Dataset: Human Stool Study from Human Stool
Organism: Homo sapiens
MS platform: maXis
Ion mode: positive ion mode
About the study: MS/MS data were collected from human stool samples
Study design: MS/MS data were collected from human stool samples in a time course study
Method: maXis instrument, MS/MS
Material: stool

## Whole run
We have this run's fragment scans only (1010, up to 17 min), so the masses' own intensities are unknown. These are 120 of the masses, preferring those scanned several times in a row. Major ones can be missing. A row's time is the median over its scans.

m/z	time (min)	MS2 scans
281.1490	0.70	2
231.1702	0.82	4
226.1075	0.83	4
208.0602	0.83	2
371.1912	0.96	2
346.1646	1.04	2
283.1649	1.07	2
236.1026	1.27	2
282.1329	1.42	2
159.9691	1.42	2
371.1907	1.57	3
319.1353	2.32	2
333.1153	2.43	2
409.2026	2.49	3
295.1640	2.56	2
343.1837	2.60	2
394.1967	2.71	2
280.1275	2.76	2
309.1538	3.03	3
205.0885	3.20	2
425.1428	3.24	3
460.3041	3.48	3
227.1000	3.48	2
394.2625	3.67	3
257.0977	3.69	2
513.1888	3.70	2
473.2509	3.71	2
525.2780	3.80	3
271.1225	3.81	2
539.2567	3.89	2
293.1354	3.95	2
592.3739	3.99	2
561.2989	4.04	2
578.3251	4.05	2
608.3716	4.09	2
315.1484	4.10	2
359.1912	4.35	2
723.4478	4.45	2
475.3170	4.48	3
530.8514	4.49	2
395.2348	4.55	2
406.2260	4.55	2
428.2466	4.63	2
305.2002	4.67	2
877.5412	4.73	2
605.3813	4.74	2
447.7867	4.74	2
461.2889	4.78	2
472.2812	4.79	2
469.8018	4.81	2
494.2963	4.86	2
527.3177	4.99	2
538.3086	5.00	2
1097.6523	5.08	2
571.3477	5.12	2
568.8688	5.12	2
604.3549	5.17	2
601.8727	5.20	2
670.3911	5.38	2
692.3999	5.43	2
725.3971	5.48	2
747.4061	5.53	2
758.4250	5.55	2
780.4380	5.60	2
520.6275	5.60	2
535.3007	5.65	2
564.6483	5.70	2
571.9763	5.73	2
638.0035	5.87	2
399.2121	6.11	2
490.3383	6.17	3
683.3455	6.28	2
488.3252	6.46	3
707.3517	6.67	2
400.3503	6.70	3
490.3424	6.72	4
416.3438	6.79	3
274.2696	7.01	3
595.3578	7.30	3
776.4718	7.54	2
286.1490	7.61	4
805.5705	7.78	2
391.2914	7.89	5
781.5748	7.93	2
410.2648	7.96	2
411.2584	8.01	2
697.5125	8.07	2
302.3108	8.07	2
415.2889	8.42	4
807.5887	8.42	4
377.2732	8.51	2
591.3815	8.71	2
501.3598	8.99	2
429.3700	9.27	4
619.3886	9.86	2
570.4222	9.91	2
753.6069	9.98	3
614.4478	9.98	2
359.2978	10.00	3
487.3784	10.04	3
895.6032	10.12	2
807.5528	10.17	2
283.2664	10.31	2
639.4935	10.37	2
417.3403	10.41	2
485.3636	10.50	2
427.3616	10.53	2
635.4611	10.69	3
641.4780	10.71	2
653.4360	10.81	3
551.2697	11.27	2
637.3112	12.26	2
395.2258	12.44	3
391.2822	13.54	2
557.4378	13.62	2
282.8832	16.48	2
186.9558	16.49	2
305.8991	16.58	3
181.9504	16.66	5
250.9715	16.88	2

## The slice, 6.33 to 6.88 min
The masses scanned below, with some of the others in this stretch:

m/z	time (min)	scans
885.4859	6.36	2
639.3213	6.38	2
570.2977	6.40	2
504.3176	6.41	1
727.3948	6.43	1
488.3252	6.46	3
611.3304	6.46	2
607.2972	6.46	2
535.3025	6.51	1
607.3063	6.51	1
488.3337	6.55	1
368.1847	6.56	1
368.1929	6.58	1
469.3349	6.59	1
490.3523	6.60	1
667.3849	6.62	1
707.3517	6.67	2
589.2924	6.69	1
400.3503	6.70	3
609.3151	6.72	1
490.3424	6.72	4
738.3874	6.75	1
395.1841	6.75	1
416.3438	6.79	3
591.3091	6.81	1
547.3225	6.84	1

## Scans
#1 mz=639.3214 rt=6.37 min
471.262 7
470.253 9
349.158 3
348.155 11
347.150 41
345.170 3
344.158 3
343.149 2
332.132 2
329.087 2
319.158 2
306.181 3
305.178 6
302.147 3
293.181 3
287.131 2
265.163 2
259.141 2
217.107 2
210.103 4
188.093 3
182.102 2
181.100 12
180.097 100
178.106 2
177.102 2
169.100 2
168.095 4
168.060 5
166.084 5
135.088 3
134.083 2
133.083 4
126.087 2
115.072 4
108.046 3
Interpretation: No confident formula. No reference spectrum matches.

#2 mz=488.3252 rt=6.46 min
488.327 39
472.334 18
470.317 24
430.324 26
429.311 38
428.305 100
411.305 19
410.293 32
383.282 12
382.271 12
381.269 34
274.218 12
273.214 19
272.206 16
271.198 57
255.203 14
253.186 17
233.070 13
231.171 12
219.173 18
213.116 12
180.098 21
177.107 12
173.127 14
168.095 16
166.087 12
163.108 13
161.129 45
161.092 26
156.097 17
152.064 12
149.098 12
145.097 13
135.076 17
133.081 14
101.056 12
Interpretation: Precursor loses H2O to 470.317, C2H4O2 to 428.305. No confident formula. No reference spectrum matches.

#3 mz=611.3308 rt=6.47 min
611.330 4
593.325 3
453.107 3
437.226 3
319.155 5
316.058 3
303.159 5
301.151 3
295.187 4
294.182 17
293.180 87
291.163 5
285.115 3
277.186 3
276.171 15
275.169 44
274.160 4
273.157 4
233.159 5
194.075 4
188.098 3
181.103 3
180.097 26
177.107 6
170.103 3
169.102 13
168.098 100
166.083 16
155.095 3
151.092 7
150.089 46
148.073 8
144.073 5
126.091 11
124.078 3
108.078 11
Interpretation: Ion formula probably C33H45N4O7+. What was isolated is the M+2 isotope of that ion.

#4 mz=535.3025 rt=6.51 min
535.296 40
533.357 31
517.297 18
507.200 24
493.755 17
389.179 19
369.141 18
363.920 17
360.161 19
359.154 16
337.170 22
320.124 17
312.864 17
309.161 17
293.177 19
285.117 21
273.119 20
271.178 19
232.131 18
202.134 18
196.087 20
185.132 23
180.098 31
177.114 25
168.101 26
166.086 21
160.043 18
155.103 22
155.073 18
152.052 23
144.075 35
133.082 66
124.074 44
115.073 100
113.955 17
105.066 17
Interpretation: Precursor loses H2O to 517.297. Low-mass fragments fit 144.075 C5H10N3O2+. No confident formula. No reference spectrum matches.

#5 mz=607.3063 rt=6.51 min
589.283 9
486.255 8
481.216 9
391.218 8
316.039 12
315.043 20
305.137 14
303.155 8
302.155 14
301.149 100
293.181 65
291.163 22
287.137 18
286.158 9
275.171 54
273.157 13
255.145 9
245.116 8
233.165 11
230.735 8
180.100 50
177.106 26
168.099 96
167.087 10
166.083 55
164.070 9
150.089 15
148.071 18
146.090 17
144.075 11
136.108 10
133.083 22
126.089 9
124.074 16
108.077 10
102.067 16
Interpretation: Likely formula C33H42N4O7 ([M+H]+, ion C33H43N4O7+). A better scan would help confirm this.
Annotated peaks:
486.255 C26H36N3O6+ (C7H7NO lost)
481.216 C30H29N2O4+
391.218 C16H31N4O7+
301.149 C12H21N4O5+
293.181 C11H25N4O5+
275.171 C11H23N4O4+
233.165 C14H21N2O+
168.099 C4H14N3O4+
164.070 C9H10NO2+
148.071 C4H10N3O3+
136.108 C4H14N3O2+
102.067 C3H8N3O+

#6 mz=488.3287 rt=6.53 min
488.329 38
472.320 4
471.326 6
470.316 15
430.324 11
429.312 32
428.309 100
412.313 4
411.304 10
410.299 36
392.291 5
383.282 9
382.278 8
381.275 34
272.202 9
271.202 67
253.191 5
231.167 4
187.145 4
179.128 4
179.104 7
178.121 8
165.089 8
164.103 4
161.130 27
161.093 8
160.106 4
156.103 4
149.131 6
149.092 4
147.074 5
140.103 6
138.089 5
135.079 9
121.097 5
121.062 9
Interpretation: Precursor loses H2O to 470.316, C2H4O2 to 428.309. Candidate ion formulas, none certain: C31H42N3O2+, score 0.13. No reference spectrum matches.

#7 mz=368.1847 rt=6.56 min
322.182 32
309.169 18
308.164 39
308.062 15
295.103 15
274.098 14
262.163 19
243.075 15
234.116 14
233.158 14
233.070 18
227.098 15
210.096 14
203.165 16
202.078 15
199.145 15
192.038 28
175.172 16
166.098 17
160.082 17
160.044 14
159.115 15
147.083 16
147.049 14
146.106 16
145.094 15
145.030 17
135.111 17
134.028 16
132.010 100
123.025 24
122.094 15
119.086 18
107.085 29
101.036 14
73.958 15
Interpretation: Likely formula C19H29NO4S ([M+H]+, ion C19H30NO4S+). A better scan would help confirm this.
Annotated peaks:
322.182 C18H28NO2S+ (CH2O2 lost)
295.103 C15H19O4S+ (C4H11N lost)
262.163 C16H24NS+ (C3H6O4 lost)
234.116 C10H20NO3S+ (C9H10O lost)
233.158 C12H25O2S+ (C7H5NO2 lost)
210.096 C11H16NOS+ (C8H14O3 lost)
203.165 C11H23O3+ (C8H7NOS lost)
160.044 C6H10NO2S+
159.115 C12H15+
147.083 C7H15OS+
147.049 C6H11O2S+
145.030 C6H9O2S+
134.028 C4H8NO2S+
132.010 C4H6NO2S+
123.025 C7H7S+
119.086 C9H11+
107.085 C8H11+

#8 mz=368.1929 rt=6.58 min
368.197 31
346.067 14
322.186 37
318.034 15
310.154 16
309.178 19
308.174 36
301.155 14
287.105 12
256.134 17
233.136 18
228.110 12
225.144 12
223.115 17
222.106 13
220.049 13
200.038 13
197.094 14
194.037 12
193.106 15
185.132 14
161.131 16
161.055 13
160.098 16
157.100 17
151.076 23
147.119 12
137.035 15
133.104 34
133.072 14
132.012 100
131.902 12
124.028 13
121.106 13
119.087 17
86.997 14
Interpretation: Ion formula probably C19H30NO4S+. A better scan would help confirm this.
Annotated peaks:
322.186 C18H28NO2S+ (CH2O2 lost)
233.136 C15H21S+ (C4H9NO4 lost)
223.115 C13H19OS+ (C6H11NO3 lost)
200.038 C8H10NO3S+ (C11H20O lost)
193.106 C12H17S+ (C7H13NO4 lost)
185.132 C14H17+ (C5H13NO4S lost)
161.131 C12H17+
160.098 C7H14NO3+
157.100 C12H13+
151.076 C9H11O2+
133.104 C7H17S+
132.012 C4H6NO2S+

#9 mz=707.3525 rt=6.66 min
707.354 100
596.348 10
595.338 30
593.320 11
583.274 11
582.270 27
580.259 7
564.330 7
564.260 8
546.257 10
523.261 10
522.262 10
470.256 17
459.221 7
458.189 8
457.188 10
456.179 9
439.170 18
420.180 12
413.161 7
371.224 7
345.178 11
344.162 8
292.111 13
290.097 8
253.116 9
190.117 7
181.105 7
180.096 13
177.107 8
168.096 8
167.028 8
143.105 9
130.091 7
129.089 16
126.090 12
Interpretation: No confident formula. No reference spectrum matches.

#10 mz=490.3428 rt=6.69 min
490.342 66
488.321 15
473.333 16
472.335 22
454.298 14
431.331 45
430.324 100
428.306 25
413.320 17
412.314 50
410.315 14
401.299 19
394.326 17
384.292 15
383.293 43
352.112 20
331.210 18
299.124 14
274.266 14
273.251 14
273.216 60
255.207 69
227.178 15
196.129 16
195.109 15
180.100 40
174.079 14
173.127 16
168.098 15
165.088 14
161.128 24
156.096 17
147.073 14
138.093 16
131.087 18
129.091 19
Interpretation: Precursor loses H2O to 472.335, C2H4O2 to 430.324. Low-mass fragments fit 138.093 C8H12NO+. No confident formula. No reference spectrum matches.

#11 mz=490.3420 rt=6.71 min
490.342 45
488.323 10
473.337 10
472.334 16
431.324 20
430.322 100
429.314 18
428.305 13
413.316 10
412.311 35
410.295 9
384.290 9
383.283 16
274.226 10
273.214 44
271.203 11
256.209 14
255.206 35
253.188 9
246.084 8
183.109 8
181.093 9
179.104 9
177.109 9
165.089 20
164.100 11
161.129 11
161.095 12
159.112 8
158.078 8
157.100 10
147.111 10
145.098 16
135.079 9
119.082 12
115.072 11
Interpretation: Precursor loses H2O to 472.334, C2H4O2 to 430.322. Low-mass fragments fit 147.111 C6H15N2O2+. No confident formula. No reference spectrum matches.

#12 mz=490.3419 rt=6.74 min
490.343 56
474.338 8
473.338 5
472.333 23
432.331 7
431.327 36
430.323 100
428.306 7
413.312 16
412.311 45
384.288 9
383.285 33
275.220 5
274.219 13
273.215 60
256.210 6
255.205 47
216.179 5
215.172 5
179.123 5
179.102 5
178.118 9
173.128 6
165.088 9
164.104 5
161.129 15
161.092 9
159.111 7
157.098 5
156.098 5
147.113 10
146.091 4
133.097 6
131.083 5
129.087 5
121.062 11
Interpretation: Precursor loses H2O to 472.333, C2H4O2 to 430.323. No confident formula. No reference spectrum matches.

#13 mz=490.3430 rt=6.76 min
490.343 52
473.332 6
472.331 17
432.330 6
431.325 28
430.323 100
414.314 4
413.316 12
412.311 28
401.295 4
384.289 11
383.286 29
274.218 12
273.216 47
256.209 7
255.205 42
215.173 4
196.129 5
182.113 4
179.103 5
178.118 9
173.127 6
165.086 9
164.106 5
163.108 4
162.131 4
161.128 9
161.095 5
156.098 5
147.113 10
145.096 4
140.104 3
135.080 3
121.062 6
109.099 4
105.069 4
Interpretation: Precursor loses H2O to 472.331, C2H4O2 to 430.323. No confident formula. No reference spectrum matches.

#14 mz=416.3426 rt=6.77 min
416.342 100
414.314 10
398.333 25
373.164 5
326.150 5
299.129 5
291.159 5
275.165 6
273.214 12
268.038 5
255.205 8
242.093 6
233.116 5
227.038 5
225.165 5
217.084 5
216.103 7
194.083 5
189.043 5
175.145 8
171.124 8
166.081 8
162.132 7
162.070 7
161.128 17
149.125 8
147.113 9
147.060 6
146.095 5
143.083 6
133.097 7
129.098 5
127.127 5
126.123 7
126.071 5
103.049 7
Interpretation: Precursor loses H2O to 398.333. Low-mass fragments fit 103.049 C3H7N2O2+. No confident formula. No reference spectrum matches.

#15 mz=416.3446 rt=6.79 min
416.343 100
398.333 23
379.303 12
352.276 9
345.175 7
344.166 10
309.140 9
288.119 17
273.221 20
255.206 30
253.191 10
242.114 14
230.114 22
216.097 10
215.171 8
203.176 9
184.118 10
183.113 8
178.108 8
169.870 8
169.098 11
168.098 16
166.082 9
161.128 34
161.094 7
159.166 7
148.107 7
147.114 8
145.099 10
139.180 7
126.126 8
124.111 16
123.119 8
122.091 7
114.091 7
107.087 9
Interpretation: Precursor loses H2O to 398.333. Low-mass fragments fit 126.126 C8H16N+, 123.119 C9H15+, 107.087 C8H11+. No confident formula. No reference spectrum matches.

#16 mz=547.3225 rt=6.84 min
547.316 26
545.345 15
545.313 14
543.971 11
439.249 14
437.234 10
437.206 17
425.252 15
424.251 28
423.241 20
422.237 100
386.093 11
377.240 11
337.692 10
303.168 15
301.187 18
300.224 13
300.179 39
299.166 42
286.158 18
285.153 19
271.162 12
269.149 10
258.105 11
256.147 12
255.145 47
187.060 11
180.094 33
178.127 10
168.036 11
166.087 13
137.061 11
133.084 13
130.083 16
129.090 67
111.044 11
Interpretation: Ion formula probably C32H43N4O4+. A better scan would help confirm this.
Annotated peaks:
377.240 C21H33N2O4+ (C11H10N2 lost)
303.168 C17H23N2O3+
301.187 C13H25N4O4+
299.166 C19H23O3+
285.153 C12H21N4O4+
271.162 C13H23N2O4+
269.149 C13H21N2O4+
258.105 C17H12N3+
255.145 C11H19N4O3+
166.087 C9H12NO2+
137.061 C8H9O2+
111.044 C6H7O2+

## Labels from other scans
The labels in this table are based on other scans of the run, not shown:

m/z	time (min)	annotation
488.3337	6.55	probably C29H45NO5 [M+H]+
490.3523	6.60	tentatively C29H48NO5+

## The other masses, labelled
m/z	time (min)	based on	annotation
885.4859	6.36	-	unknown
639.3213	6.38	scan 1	unknown
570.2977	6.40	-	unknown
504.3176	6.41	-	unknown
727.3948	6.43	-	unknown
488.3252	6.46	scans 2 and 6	unknown
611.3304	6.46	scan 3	perhaps an isotope peak of C33H45N4O7+
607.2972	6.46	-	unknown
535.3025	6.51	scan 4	unknown
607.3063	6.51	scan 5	probably C33H42N4O7 [M+H]+
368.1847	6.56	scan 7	probably C19H29NO4S [M+H]+
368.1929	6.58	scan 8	tentatively C19H30NO4S+
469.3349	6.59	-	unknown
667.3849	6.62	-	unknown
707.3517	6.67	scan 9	unknown
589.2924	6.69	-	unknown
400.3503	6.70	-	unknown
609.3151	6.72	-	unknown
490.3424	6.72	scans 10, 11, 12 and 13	unknown
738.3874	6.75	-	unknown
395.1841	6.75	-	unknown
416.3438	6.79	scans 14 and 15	unknown
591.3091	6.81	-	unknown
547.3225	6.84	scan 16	tentatively C32H43N4O4+